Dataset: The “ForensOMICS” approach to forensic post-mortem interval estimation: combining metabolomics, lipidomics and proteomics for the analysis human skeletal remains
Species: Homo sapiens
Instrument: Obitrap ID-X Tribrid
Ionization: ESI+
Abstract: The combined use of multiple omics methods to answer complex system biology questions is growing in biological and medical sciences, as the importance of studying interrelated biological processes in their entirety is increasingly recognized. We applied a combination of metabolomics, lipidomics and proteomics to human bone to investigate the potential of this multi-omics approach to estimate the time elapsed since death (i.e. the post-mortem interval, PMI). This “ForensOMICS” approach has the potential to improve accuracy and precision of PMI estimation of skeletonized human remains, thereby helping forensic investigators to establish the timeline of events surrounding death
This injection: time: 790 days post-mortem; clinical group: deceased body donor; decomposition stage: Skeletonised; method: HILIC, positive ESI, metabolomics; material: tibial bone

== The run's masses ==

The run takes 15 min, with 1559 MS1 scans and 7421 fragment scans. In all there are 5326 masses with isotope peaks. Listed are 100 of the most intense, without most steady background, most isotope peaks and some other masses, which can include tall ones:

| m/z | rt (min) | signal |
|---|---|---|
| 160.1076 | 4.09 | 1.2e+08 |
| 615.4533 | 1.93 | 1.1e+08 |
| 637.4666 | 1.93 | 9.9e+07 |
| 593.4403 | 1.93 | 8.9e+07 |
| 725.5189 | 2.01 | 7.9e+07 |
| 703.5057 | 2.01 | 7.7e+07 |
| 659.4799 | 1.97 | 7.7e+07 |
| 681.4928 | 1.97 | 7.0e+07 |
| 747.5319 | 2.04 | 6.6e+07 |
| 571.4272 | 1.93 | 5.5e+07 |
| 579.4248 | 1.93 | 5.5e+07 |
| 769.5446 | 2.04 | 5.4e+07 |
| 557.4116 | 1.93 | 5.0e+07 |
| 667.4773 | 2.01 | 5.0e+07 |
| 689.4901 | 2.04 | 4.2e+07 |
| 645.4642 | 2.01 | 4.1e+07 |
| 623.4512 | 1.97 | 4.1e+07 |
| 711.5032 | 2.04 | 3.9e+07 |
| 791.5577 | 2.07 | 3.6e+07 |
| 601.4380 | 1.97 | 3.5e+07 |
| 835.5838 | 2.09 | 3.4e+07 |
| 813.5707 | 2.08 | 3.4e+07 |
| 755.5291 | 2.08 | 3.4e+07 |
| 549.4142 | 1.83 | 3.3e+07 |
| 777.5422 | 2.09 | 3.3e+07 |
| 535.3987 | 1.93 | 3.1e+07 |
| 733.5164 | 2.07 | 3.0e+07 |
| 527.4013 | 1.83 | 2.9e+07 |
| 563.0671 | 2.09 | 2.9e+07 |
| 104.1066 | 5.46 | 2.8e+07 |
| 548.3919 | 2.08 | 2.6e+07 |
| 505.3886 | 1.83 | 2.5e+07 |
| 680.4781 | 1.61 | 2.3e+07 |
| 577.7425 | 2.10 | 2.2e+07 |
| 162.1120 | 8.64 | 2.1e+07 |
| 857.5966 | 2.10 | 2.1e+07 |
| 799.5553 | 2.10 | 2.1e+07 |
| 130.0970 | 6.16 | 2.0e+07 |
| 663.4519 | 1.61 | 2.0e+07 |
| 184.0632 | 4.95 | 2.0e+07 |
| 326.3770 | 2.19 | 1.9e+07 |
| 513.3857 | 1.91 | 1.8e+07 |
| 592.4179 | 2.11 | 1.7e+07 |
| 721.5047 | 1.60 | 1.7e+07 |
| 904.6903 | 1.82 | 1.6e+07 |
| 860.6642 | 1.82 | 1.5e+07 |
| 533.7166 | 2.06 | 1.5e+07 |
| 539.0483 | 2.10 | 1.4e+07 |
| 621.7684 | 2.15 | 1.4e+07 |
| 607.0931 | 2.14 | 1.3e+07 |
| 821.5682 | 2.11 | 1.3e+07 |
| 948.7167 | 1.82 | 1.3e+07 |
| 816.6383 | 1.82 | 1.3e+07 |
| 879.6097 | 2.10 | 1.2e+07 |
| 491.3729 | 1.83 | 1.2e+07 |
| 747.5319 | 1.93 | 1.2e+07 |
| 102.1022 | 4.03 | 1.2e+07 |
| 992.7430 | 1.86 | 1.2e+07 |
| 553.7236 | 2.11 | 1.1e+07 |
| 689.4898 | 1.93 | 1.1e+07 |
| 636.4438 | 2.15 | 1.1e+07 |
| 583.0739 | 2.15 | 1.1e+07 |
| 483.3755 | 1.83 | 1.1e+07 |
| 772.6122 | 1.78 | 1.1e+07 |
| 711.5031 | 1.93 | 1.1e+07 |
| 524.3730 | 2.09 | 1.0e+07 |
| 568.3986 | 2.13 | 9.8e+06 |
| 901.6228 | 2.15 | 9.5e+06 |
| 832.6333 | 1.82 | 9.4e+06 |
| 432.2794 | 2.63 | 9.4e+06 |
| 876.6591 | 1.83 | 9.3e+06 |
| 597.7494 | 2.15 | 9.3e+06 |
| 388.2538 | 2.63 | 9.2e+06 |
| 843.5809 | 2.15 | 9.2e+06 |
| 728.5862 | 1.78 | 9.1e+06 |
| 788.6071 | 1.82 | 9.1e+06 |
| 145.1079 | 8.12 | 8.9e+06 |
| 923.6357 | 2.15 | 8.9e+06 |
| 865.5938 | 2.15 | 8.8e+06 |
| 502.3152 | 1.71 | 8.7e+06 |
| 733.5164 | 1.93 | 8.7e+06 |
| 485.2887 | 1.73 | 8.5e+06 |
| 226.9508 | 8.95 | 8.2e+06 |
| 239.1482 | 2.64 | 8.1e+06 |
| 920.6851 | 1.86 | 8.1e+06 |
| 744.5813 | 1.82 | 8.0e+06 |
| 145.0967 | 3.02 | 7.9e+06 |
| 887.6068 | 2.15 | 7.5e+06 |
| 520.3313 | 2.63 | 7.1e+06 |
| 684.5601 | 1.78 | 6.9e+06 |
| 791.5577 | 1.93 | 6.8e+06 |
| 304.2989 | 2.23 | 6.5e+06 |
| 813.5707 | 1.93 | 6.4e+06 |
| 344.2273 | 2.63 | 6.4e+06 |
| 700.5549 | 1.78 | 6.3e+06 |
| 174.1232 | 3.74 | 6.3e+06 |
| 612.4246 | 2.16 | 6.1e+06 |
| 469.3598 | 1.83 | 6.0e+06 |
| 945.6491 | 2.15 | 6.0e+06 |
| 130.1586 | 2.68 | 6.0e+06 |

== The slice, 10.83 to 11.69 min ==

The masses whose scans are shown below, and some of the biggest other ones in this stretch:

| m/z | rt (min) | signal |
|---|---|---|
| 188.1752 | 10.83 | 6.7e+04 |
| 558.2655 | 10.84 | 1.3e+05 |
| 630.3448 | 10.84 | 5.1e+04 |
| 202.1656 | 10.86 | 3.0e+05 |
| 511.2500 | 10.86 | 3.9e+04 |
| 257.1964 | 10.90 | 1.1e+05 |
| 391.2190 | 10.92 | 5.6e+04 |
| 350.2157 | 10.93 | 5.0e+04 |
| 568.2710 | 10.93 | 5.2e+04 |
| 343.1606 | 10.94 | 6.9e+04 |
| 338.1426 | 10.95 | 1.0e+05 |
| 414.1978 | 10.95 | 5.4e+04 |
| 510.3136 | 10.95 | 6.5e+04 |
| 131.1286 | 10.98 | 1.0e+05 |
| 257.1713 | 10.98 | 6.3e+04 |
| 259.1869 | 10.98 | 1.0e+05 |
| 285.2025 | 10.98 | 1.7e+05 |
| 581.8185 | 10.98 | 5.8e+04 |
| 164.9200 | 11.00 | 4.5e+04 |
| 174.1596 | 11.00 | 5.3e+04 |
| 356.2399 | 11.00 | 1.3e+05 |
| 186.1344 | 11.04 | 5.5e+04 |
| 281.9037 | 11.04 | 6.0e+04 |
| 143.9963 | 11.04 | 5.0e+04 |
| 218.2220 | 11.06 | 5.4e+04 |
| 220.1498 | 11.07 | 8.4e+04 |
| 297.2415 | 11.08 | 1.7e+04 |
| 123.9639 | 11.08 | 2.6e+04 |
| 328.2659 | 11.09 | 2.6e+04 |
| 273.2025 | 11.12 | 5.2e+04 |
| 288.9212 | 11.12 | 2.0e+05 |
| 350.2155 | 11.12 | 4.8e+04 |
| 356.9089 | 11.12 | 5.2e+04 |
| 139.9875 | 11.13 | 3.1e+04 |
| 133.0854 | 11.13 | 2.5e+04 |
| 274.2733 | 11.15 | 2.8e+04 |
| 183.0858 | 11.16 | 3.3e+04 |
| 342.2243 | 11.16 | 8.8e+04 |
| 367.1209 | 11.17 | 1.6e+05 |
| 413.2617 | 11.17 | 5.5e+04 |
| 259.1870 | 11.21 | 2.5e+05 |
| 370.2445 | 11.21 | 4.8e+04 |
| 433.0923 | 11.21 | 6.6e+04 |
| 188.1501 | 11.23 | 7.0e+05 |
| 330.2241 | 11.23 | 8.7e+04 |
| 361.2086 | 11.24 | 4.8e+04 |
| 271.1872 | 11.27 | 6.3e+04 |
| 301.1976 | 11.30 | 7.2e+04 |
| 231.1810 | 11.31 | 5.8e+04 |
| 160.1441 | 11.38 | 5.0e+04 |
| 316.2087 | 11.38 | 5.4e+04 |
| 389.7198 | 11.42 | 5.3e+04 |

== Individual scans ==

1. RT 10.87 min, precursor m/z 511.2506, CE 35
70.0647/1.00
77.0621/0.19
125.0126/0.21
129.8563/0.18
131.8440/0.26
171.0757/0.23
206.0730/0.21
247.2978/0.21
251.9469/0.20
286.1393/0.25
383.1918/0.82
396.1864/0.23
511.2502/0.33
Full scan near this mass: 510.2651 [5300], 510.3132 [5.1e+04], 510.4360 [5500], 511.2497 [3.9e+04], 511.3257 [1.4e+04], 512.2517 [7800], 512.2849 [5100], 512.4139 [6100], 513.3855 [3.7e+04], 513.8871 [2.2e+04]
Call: No formula scored well. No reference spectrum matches.

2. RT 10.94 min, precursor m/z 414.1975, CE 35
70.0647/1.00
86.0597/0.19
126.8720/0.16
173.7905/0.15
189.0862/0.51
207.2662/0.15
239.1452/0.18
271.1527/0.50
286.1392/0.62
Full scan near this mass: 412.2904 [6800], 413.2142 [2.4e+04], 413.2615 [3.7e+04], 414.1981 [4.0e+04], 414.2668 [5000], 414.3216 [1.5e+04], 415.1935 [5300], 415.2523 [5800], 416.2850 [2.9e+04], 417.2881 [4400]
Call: Likely formula C17H27N5O7 ([M+H]+, ion C17H28N5O7+).
Peak assignments: 286.1392 C12H20N3O5+ | 271.1527 C14H23O5+ | 189.0862 C7H13N2O4+ | 86.0597 C4H8NO+ | 70.0647 C4H8N+

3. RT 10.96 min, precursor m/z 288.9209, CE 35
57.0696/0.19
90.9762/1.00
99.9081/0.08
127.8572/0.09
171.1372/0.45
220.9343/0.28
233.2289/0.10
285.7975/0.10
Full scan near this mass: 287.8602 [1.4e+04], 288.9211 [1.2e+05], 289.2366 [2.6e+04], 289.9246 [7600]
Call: No formula scored well. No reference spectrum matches.

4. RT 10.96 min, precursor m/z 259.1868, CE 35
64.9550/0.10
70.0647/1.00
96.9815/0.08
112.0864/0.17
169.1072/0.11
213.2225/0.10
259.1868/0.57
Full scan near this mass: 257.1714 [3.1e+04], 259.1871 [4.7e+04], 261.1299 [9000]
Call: Likely formula C10H22N6O2 ([M+H]+, ion C10H23N6O2+). This scan alone may not settle the call.
Peak assignments: 259.1868 C10H23N6O2+ (precursor) | 169.1072 C7H13N4O+ | 112.0864 C5H10N3+ | 70.0647 C4H8N+

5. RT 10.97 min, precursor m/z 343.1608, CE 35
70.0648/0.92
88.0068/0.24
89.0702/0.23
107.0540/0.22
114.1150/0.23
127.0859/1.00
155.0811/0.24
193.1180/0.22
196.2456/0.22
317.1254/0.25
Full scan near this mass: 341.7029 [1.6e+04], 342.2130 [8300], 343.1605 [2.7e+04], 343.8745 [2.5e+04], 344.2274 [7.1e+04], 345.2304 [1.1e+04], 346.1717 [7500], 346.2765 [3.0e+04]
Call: Likely formula C14H22N4O6 ([M+H]+, ion C14H23N4O6+). Likely class: Carboxylic acids and derivatives. This scan alone may not settle the call.
Possible structures for C14H22N4O6 [M+H]+ (probability): NCC(=O)N1CCCC1C(=O)N1CC(O)CC1C(=O)NCC(=O)O (in silico): 0.16 | something else: 0.84
Peak assignments: 193.1180 C7H17N2O4+ | 155.0811 C7H11N2O2+ | 127.0859 C6H11N2O+ | 89.0702 C3H9N2O+ | 70.0648 C4H8N+

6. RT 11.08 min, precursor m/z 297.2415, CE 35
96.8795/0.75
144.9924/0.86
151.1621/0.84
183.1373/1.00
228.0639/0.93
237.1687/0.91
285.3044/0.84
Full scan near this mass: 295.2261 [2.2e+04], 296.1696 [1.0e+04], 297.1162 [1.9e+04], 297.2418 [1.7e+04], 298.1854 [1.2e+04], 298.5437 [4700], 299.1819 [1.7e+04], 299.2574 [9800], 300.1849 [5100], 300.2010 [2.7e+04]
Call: Tentative composition C18H33O3+. Much of the strong signal is not assigned to this ion. The spectrum may be mixed.

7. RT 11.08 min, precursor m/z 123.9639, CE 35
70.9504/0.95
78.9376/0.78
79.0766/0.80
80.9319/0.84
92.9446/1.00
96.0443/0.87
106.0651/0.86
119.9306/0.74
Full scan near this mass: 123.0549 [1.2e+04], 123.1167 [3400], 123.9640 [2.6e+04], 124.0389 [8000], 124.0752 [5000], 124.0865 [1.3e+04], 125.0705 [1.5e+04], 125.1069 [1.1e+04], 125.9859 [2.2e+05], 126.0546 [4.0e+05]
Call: Likely inorganic or metal-containing ion. The spectrum may be mixed.

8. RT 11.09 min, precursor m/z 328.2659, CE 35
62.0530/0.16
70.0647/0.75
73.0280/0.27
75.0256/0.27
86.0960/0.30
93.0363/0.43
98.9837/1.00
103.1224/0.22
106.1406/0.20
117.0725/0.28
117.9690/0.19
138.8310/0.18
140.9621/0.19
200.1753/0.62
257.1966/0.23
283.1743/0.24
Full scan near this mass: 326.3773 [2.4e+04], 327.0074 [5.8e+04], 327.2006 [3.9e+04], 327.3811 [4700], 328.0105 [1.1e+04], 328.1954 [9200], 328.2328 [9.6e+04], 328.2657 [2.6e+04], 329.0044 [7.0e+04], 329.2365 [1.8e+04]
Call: No formula scored well. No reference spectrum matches. The spectrum may be mixed.

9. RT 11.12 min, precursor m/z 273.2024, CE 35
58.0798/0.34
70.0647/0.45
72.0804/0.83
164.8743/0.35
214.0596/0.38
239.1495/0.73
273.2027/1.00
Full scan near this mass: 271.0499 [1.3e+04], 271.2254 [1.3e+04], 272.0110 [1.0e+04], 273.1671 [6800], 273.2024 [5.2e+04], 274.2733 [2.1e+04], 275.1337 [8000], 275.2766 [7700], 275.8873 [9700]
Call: Tentative composition C11H25N6O2+. This scan alone may not settle the call.

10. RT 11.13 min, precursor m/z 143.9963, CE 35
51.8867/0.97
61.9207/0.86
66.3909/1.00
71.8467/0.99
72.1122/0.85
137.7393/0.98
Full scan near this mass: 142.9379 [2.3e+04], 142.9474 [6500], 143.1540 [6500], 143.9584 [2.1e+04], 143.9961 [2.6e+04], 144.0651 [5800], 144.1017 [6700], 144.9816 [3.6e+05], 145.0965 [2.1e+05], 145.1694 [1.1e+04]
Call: Likely inorganic or metal-containing ion. This scan alone may not settle the call. The spectrum may be mixed.

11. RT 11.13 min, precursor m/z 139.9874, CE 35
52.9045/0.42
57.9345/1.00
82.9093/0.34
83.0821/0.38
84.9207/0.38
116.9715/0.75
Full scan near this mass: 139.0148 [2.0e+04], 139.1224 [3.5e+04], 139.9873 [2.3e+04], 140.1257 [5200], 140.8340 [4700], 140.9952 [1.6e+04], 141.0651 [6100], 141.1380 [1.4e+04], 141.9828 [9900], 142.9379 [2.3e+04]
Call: Likely inorganic or metal-containing ion.

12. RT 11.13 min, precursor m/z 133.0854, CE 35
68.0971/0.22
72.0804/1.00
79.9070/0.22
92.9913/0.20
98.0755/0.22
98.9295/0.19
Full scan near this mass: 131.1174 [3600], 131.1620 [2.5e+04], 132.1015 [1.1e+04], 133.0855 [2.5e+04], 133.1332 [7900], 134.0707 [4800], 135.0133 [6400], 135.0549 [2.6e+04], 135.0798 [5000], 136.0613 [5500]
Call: Tentative composition C6H13O3+. Much of the strong signal is not assigned to this ion.

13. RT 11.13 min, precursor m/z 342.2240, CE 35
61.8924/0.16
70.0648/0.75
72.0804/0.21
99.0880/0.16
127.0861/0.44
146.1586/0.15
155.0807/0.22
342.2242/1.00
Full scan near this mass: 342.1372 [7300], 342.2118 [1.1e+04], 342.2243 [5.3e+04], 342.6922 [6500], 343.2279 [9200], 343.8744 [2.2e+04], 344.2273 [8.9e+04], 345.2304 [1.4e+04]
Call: Tentative composition C14H28N7O3+. This ion alone may not settle the call.
Peak assignments: 342.2242 C14H28N7O3+ (precursor) | 155.0807 C7H11N2O2+ | 127.0861 C6H11N2O+ | 72.0804 C4H10N+ | 70.0648 C4H8N+

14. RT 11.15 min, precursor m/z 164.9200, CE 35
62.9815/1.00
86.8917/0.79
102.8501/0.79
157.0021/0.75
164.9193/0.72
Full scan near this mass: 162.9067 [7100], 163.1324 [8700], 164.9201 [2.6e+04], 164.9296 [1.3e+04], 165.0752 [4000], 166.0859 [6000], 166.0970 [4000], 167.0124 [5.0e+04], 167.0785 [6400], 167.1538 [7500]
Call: Likely inorganic or metal-containing ion.

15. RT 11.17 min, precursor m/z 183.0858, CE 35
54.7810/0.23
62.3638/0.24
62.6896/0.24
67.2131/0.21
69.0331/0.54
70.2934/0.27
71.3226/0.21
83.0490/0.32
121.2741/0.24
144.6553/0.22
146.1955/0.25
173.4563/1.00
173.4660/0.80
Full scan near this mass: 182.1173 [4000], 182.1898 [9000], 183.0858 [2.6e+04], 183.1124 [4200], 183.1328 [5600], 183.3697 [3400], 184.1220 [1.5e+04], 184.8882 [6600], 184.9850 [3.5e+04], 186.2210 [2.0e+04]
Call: The ion is C6H15O6+. This scan alone may not settle the call. Much of the strong signal is not assigned to this ion.

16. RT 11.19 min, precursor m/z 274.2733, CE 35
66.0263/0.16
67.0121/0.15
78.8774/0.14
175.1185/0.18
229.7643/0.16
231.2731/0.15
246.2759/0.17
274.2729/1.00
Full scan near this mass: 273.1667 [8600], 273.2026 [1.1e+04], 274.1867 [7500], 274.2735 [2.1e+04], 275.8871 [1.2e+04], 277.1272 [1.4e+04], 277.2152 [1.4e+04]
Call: Tentative composition C16H36NO2+. This scan alone may not settle the call.

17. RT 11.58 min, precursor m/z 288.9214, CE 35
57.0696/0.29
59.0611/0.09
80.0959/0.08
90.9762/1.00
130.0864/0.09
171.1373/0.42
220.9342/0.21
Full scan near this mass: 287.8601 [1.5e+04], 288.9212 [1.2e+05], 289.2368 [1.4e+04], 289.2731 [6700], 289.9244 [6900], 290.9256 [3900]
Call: No formula scored well. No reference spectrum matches.

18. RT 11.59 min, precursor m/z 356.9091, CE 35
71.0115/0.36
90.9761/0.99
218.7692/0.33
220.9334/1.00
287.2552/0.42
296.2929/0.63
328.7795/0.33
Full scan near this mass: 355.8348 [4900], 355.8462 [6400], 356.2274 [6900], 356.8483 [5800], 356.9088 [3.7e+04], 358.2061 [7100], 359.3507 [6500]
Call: Likely inorganic or metal-containing ion.

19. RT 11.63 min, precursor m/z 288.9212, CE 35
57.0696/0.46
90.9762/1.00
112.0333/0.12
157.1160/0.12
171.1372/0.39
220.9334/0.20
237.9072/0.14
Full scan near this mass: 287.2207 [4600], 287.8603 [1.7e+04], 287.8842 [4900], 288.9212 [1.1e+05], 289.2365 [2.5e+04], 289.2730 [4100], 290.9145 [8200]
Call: No formula scored well. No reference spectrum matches.

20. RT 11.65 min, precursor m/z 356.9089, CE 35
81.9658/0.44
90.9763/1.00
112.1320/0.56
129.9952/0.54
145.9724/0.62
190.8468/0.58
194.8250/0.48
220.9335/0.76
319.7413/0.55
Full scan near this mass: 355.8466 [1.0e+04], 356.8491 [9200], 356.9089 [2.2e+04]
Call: Likely inorganic or metal-containing ion.

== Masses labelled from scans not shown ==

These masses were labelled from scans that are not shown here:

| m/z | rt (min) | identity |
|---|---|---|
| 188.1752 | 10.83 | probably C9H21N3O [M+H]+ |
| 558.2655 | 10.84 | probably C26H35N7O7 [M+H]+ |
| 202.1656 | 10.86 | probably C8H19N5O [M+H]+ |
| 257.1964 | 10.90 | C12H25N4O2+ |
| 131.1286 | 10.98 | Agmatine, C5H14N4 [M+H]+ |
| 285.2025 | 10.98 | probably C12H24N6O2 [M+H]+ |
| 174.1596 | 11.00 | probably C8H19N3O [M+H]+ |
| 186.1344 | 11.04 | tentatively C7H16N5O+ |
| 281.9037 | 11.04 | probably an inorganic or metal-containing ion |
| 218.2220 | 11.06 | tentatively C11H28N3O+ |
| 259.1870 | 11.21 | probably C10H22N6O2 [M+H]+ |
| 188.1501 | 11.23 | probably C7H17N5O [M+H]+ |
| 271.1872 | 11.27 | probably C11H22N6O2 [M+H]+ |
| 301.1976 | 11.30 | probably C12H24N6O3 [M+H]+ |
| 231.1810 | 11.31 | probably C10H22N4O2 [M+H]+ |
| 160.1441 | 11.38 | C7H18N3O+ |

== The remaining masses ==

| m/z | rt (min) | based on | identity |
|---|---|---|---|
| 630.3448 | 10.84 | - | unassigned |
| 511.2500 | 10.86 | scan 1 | unassigned |
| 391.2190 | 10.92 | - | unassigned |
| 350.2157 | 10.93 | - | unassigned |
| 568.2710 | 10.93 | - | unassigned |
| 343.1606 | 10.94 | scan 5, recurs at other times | probably C14H22N4O6 [M+H]+ (perhaps background, or a peak's tail) |
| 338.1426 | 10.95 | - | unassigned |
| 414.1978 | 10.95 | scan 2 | probably C17H27N5O7 [M+H]+ |
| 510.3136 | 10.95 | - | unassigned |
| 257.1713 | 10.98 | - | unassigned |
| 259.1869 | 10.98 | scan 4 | probably C10H22N6O2 [M+H]+ |
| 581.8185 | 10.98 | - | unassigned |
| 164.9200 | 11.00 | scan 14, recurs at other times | probably an inorganic or metal-containing ion (perhaps background, or a peak's tail) |
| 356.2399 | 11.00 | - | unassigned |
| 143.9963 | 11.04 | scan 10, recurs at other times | probably an inorganic or metal-containing ion (perhaps background, or a peak's tail) |
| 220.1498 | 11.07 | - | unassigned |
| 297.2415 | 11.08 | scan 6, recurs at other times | tentatively C18H33O3+ (the spectrum may be mixed) (perhaps background, or a peak's tail) |
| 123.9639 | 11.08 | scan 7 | probably an inorganic or metal-containing ion |
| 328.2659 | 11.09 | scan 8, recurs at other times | unassigned (perhaps background, or a peak's tail) |
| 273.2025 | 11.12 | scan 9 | tentatively C11H25N6O2+ |
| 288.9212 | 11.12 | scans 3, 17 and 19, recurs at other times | unassigned (perhaps background, or a peak's tail) |
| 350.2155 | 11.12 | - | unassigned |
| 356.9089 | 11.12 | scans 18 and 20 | probably an inorganic or metal-containing ion |
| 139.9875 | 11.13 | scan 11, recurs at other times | probably an inorganic or metal-containing ion (perhaps background, or a peak's tail) |
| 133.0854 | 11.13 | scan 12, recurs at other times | tentatively C6H13O3+ (the spectrum may be mixed) (perhaps background, or a peak's tail) |
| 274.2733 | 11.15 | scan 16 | tentatively C16H36NO2+ |
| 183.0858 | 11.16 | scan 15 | probably C6H15O6+ (the spectrum may be mixed) |
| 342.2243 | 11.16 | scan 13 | tentatively C14H28N7O3+ |
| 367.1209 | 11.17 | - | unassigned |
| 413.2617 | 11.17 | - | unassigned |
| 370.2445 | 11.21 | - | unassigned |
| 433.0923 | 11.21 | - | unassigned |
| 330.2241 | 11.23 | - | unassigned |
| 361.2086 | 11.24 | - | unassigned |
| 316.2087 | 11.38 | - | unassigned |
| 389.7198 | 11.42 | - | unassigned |